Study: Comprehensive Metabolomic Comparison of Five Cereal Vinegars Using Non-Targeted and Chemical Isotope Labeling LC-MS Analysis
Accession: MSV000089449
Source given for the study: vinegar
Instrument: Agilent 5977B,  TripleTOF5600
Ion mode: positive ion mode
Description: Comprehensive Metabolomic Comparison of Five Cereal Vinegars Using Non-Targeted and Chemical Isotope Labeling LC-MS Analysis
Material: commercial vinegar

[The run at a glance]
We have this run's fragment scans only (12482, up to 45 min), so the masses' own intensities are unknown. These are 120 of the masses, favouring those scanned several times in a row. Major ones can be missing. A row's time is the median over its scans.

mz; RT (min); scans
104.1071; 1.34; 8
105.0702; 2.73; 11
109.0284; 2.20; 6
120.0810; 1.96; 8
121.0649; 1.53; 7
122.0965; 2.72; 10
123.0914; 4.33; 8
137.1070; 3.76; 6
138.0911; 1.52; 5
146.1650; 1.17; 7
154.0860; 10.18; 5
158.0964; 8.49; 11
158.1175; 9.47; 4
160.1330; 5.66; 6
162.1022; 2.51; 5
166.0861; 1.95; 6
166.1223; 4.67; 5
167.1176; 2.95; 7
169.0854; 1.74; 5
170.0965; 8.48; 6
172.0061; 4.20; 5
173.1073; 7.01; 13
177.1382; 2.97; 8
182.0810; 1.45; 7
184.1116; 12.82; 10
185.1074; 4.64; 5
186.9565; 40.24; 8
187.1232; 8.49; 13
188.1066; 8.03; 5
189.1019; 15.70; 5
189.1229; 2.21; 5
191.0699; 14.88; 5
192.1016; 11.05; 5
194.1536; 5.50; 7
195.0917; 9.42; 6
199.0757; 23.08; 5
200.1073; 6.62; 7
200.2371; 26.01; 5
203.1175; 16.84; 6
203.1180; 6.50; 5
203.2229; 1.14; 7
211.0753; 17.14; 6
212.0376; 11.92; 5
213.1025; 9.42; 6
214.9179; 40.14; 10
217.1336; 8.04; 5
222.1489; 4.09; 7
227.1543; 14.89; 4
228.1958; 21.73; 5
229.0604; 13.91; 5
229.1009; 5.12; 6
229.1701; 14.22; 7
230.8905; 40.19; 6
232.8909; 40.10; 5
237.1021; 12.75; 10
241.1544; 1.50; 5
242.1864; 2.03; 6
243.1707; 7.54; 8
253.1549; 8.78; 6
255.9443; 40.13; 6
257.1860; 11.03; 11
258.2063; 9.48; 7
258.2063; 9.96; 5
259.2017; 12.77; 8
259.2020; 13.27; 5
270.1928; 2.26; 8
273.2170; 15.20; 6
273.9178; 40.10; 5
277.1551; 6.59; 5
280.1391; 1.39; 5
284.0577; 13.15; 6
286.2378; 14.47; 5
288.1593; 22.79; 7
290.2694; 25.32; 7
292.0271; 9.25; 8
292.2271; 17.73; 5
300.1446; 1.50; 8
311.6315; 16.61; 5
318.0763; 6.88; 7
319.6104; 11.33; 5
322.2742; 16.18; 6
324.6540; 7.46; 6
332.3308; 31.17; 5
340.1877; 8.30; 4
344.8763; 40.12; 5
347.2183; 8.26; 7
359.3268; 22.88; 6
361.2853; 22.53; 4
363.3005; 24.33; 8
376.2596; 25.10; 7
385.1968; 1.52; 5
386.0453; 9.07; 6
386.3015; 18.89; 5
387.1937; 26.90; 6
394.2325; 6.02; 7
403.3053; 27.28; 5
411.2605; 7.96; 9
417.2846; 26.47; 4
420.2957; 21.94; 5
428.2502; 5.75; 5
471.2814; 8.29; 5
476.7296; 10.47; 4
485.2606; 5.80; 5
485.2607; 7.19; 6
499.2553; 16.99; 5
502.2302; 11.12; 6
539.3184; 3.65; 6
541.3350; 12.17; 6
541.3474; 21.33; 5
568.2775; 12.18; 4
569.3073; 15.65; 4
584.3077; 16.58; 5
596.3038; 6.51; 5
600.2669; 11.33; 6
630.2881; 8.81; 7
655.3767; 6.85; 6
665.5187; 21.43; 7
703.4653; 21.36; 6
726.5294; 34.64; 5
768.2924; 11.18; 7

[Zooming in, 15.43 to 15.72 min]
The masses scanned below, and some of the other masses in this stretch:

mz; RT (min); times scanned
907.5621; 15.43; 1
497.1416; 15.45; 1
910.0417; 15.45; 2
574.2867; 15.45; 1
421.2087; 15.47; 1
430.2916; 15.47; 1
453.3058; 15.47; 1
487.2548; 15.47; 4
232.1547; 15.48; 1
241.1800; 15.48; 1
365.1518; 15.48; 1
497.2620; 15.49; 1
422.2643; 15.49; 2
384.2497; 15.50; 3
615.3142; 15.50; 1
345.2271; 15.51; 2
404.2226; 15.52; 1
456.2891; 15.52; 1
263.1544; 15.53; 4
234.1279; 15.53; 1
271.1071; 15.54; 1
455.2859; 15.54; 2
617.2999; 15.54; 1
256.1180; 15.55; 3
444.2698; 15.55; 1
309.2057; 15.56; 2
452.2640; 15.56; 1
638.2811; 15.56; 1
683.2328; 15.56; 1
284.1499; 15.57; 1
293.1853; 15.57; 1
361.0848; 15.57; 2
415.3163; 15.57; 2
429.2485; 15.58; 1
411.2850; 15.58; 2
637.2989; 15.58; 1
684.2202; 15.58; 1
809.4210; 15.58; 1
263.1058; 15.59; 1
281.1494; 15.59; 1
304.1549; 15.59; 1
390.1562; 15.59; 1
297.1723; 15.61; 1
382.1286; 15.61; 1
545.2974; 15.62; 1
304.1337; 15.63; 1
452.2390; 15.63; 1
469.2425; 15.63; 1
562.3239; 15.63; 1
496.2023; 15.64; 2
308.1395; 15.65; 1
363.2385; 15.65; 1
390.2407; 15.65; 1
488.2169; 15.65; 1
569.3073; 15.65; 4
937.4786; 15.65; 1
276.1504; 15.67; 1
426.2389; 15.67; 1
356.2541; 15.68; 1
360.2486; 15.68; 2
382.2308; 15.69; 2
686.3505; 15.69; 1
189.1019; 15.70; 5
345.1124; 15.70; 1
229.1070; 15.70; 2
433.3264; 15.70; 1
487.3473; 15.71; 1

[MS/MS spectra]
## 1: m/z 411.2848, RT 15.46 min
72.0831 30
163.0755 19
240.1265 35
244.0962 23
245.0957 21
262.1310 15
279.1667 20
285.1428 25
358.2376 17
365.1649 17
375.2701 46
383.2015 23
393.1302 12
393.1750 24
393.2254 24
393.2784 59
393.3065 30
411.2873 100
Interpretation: Best ion formula, uncertain: C22H39N2O5+.

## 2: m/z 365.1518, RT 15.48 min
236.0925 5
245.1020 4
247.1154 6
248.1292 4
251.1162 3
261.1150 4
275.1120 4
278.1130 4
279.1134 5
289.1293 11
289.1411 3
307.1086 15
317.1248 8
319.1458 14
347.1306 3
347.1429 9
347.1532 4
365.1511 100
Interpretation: Mass differences fit H2O to 347.1429, CH2O2 to 319.1458.

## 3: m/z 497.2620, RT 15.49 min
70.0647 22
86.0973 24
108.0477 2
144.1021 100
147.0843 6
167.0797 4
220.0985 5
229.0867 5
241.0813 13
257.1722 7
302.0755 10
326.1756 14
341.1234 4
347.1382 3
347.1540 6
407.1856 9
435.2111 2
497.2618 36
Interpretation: By mass alone: 86.0973 C5H12N+, 70.0647 C4H8N+. Often a marker: 86.0973 (leucine or isoleucine immonium), 70.0647 (proline immonium); isomers are possible.

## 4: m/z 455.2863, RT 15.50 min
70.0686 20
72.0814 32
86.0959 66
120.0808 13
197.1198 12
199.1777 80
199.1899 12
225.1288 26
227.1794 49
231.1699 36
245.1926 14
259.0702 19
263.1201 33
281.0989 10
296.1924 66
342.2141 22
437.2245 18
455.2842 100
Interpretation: Composition C22H39N4O6+; not identified further. This scan alone may not settle the call.

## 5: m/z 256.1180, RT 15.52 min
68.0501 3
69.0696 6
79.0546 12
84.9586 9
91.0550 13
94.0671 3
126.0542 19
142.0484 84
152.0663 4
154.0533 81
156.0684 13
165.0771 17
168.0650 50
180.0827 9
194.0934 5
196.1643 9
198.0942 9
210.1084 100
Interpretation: By mass alone: 91.0550 C7H7+, 79.0546 C6H7+, 69.0696 C5H9+.

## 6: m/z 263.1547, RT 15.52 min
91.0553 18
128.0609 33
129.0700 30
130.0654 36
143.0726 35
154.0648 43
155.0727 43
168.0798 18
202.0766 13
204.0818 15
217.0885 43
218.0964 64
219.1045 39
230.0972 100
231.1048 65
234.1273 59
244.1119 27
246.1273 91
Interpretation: Ion C18H19N2+, likely [M+H]+ of C18H18N2; structure open. (p = 0.99).
Annotated peaks:
  m/z 246.1273 C18H16N+ (NH3 lost)
  m/z 234.1273 C17H16N+ (CH3N lost)
  m/z 231.1048 C17H13N+•
  m/z 219.1045 C16H13N+•
  m/z 218.0964 C16H12N+ (C2H7N lost)
  m/z 217.0885 C16H11N+•
  m/z 204.0818 C15H10N+ (C3H9N lost)
  m/z 155.0727 C11H9N+•
  m/z 154.0648 C11H8N+
  m/z 143.0726 C10H9N+•
  m/z 130.0654 C9H8N+
  m/z 129.0700 C10H9+
  m/z 91.0553 C7H7+

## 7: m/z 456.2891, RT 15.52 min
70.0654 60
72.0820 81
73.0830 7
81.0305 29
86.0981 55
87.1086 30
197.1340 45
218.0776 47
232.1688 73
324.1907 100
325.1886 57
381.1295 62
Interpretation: Ion C22H39N4O6+, likely [M+H]+ of C22H38N4O6; structure open. The selected precursor is its M+1 isotope peak. (p = 0.72)

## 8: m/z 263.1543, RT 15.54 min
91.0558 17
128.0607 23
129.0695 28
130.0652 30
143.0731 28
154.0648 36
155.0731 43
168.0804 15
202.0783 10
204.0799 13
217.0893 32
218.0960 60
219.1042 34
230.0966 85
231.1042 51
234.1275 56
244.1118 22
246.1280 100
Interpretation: Ion C18H19N2+, likely [M+H]+ of C18H18N2; structure open. (p = 0.99).
Annotated peaks:
  m/z 246.1280 C18H16N+ (NH3 lost)
  m/z 234.1275 C17H16N+ (CH3N lost)
  m/z 231.1042 C17H13N+•
  m/z 219.1042 C16H13N+•
  m/z 218.0960 C16H12N+ (C2H7N lost)
  m/z 217.0893 C16H11N+•
  m/z 202.0783 C16H10+•
  m/z 168.0804 C12H10N+ (C6H9N lost)
  m/z 155.0731 C11H9N+•
  m/z 154.0648 C11H8N+
  m/z 143.0731 C10H9N+•
  m/z 130.0652 C9H8N+
  m/z 129.0695 C10H9+

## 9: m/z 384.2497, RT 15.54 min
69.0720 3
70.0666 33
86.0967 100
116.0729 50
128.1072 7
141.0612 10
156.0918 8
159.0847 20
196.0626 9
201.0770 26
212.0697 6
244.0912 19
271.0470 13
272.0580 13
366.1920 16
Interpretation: Best ion formula, uncertain: C19H34N3O5+.

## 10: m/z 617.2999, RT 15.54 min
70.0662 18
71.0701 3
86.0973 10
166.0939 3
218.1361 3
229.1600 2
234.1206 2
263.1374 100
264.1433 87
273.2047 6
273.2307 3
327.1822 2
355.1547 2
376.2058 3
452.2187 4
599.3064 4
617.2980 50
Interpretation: By mass alone: 86.0973 C5H12N+, 70.0662 C4H8N+. Often a marker: 70.0662 (proline immonium); isomers are possible.

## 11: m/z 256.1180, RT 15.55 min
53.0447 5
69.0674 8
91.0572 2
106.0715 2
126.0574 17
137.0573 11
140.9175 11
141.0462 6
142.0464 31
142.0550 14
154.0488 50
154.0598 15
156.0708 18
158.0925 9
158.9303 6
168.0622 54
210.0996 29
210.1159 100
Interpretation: Best ion formula, uncertain: C12H18NO5+. Much of the strong signal is not assigned to this ion.

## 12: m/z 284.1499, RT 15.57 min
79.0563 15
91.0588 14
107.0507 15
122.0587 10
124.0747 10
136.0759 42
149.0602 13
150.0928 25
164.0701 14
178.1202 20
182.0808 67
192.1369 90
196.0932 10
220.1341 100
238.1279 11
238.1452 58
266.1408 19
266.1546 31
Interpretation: Ion C14H22NO5+; neutral C14H21NO5, RDBE 5; structure open.
Annotated peaks:
  m/z 266.1408 C14H20NO4+ (H2O lost)
  m/z 238.1452 C13H20NO3+ (CH2O2 lost)
  m/z 220.1341 C13H18NO2+ (CH2O2 + H2O lost)
  m/z 182.0808 C9H12NO3+
  m/z 164.0701 C9H10NO2+
  m/z 150.0928 C9H12NO+
  m/z 149.0602 C9H9O2+
  m/z 136.0759 C8H10NO+

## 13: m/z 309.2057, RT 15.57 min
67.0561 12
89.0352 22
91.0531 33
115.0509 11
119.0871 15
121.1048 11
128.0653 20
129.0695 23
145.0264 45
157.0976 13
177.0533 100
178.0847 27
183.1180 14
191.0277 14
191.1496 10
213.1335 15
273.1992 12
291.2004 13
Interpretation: Best ion formula, uncertain: C18H29O4+. Much of the strong signal is not assigned to this ion.

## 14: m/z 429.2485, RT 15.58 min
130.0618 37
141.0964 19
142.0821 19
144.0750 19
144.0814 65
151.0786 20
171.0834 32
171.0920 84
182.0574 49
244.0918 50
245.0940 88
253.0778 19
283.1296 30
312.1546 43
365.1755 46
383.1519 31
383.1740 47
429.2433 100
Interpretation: By mass alone: 171.0920 C11H11N2+, 144.0814 C10H10N+.

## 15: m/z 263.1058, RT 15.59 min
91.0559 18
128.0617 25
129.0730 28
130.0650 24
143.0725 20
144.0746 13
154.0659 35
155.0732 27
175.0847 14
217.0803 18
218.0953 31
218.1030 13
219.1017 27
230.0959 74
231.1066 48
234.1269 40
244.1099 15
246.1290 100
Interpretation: Reads as calcium adduct ion (CaC12H19N2O2+). (p = 0.55)

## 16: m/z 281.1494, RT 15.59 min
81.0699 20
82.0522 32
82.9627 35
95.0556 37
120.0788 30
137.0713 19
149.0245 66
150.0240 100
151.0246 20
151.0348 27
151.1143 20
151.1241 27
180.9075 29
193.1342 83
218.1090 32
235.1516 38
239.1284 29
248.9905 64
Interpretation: Best ion formula, uncertain: C14H21N2O4+. The call may need more than this one scan. Much of the strong signal is not assigned to this ion.

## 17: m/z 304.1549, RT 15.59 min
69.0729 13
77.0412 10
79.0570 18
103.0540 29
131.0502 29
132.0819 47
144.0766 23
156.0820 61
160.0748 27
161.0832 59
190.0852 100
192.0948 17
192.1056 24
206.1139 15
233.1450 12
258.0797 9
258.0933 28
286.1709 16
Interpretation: By mass alone: 156.0820 C11H10N+, 144.0766 C5H10N3O2+, 132.0819 C9H10N+, 103.0540 C8H7+.

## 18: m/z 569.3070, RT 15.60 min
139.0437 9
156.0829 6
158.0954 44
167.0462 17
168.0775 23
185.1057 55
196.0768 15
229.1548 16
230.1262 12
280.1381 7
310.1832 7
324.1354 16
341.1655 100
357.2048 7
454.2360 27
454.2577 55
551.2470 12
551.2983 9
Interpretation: Ion C29H41N6O6+, likely [M+H]+ of C29H40N6O6; structure open. This scan alone may not settle the call. (p = 0.92).
Annotated peaks:
  m/z 551.2983 C29H39N6O5+ (H2O lost)
  m/z 454.2360 C25H32N3O5+
  m/z 341.1655 C20H23NO4+•
  m/z 324.1354 C18H18N3O3+
  m/z 310.1832 C20H24NO2+
  m/z 230.1262 C8H16N5O3+
  m/z 229.1548 C11H21N2O3+
  m/z 196.0768 C13H10NO+
  m/z 168.0775 C7H10N3O2+
  m/z 167.0462 C7H7N2O3+

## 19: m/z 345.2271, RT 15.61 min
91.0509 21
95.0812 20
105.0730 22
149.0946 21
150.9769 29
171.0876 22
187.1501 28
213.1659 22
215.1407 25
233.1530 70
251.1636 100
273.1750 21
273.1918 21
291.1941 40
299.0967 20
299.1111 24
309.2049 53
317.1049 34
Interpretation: Best ion formula, uncertain: C18H33O6+.

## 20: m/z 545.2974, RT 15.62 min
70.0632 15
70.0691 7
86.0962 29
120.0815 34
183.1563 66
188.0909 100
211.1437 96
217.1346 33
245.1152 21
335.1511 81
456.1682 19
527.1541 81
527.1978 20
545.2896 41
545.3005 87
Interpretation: By mass alone: 120.0815 C8H10N+, 86.0962 C5H12N+. Often a marker: 120.0815 (phenylalanine immonium), 86.0962 (leucine or isoleucine immonium); isomers are possible.

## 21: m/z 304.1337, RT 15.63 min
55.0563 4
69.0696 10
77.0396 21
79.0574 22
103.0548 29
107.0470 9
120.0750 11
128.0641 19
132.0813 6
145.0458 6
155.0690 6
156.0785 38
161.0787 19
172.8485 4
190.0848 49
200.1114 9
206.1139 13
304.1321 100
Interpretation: By mass alone: 132.0813 C9H10N+, 103.0548 C8H7+, 77.0396 C6H5+, 69.0696 C5H9+.

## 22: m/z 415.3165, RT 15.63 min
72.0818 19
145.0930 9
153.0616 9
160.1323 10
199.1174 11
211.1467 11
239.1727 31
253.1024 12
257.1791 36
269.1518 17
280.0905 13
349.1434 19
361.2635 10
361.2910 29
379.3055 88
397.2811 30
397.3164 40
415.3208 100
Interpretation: Best ion formula, uncertain: C22H43N2O5+. Another ion of the same compound would help confirm this.

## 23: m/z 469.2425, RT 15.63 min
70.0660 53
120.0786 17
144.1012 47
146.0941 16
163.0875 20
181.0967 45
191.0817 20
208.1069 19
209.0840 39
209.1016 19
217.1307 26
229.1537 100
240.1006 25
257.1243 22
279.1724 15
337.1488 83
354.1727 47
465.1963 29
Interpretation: By mass alone: 70.0660 C4H8N+. Often a marker: 70.0660 (proline immonium); isomers are possible.

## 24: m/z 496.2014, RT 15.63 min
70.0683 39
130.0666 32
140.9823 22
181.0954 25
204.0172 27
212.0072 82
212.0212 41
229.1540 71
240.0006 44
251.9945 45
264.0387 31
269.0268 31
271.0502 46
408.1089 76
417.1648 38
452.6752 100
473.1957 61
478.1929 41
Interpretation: Mass differences fit H2O to 478.1929. By mass alone: 130.0666 C9H8N+. Often a marker: 130.0666 (indole methylene); isomers are possible.

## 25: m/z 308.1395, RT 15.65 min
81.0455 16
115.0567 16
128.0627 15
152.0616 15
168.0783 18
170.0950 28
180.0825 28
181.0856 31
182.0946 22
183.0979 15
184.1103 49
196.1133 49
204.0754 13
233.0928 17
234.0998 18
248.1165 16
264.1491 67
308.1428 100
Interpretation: Mass differences fit CO2 to 264.1491. By mass alone: 81.0455 C4H5N2+.

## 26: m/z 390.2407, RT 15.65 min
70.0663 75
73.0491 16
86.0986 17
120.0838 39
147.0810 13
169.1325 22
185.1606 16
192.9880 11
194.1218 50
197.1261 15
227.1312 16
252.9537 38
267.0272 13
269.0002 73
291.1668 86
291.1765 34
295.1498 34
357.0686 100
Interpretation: By mass alone: 70.0663 C4H8N+. Often a marker: 70.0663 (proline immonium); isomers are possible.

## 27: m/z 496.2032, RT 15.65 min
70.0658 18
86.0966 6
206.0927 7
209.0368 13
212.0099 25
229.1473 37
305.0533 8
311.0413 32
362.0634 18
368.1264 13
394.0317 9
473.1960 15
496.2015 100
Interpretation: By mass alone: 86.0966 C5H12N+, 70.0658 C4H8N+. Often a marker: 86.0966 (leucine or isoleucine immonium), 70.0658 (proline immonium); isomers are possible.

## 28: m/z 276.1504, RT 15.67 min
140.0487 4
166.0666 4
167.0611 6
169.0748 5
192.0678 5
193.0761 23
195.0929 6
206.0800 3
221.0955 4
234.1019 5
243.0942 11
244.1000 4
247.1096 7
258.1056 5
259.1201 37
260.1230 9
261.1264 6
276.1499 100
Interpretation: Ion C18H18N3+, likely [M+H]+ of C18H17N3; structure open.

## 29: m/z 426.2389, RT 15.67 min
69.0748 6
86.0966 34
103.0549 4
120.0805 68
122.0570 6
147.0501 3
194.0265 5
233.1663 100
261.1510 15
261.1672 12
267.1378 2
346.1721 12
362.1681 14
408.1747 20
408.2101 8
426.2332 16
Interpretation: Tentatively Leu-Phe-Phe, CC(C)CC(N)C(=O)NC(Cc1ccccc1)C(=O)NC(Cc1ccccc1)C(=O)O or a related isomer (C24H31N3O4, [M+H]+). (p = 0.51).
Annotated peaks:
  m/z 261.1510 C16H21O3+
  m/z 233.1663 C14H21N2O+
  m/z 120.0805 C8H10N+
  m/z 86.0966 C5H12N+
Possible structures for C24H31N3O4 [M+H]+ (probability):
  Leu-Phe-Phe, CC(C)CC(N)C(=O)NC(Cc1ccccc1)C(=O)NC(Cc1ccccc1)C(=O)O 0.15
  Phe-Leu-Phe, CC(C)CC(NC(=O)C(N)Cc1ccccc1)C(=O)NC(Cc1ccccc1)C(=O)O 0.06
  Ile-Phe-Phe, CCC(C)C(N)C(=O)NC(Cc1ccccc1)C(=O)NC(Cc1ccccc1)C(=O)O 0.03
  none of these 0.76

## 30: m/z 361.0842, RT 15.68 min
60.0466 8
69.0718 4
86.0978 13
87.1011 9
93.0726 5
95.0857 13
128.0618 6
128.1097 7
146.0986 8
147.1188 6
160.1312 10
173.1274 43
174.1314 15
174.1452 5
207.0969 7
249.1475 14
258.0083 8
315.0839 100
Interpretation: By mass alone: 95.0857 C7H11+, 86.0978 C5H12N+.

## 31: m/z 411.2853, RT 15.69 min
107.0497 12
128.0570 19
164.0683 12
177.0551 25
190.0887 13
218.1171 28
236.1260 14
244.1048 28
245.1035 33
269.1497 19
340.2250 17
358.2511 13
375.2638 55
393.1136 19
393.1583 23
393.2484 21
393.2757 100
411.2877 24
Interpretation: Best ion formula, uncertain: C22H39N2O5+. (p = 0.54).
Annotated peaks:
  m/z 411.2877 C22H39N2O5+ precursor
  m/z 393.2757 C22H37N2O4+ (H2O lost)
  m/z 375.2638 C22H35N2O3+ (2 H2O lost)
  m/z 340.2250 C19H32O5+•
  m/z 269.1497 C13H21N2O4+
  m/z 244.1048 C10H16N2O5+•
  m/z 218.1171 C13H16NO2+
  m/z 177.0551 C10H9O3+
  m/z 107.0497 C7H7O+

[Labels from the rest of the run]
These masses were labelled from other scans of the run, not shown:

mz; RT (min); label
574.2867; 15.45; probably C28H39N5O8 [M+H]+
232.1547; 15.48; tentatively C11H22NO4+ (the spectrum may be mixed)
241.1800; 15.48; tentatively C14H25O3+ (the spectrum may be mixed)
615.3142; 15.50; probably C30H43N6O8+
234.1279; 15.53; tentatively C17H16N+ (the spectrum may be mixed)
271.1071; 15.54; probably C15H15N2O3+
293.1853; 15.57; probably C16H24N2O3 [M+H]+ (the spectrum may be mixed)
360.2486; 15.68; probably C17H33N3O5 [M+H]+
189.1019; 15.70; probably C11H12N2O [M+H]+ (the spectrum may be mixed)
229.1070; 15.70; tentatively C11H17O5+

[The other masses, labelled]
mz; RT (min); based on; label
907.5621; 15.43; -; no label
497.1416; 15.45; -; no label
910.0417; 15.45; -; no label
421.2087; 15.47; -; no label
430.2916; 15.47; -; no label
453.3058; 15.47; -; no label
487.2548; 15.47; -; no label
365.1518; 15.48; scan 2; no label
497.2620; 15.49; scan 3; no label
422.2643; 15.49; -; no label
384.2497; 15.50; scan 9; tentatively C19H34N3O5+
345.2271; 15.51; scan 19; tentatively C18H33O6+
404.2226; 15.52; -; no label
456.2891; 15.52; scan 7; perhaps an isotope peak of C22H39N4O6+
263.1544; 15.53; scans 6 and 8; probably C18H18N2 [M+H]+
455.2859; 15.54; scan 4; probably C22H39N4O6+
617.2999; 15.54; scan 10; no label
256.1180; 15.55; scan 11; tentatively C12H18NO5+ (the spectrum may be mixed)
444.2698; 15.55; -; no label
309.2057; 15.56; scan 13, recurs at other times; tentatively C18H29O4+ (the spectrum may be mixed) (perhaps background, or a peak's tail)
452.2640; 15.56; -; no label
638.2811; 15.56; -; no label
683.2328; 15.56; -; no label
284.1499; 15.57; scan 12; C14H22NO5+
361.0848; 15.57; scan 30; no label
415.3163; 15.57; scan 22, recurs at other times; tentatively C22H43N2O5+ (perhaps background, or a peak's tail)
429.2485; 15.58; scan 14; no label
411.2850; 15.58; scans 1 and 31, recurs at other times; tentatively C22H39N2O5+ (perhaps background, or a peak's tail)
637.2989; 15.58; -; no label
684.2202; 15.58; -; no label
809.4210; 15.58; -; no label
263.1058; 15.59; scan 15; probably a calcium adduct ion
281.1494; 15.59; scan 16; tentatively C14H21N2O4+ (the spectrum may be mixed)
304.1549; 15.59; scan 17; no label
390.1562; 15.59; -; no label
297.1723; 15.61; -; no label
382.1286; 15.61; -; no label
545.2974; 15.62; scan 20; no label
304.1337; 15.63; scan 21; no label
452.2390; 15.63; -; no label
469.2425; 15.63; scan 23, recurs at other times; no label (perhaps background, or a peak's tail)
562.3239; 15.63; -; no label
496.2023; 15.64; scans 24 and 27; no label
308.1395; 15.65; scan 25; no label
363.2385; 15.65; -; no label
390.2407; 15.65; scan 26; no label
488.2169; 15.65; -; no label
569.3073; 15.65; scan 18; probably C29H40N6O6 [M+H]+
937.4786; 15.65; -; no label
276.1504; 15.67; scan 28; probably C18H17N3 [M+H]+
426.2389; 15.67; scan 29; tentatively Leu-Phe-Phe or an isomer, C24H31N3O4 [M+H]+
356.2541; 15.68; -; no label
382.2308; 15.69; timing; probably [M+Na]+ of the molecule that gives 360.2486 (C17H33N3O5)
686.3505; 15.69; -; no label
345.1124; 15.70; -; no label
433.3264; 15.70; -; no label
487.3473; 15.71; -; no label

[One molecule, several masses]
- At 15.68 min, 2 masses probably come from one molecule, C17H33N3O5: 360.2486 [M+H]+ and 382.2308 [M+Na]+.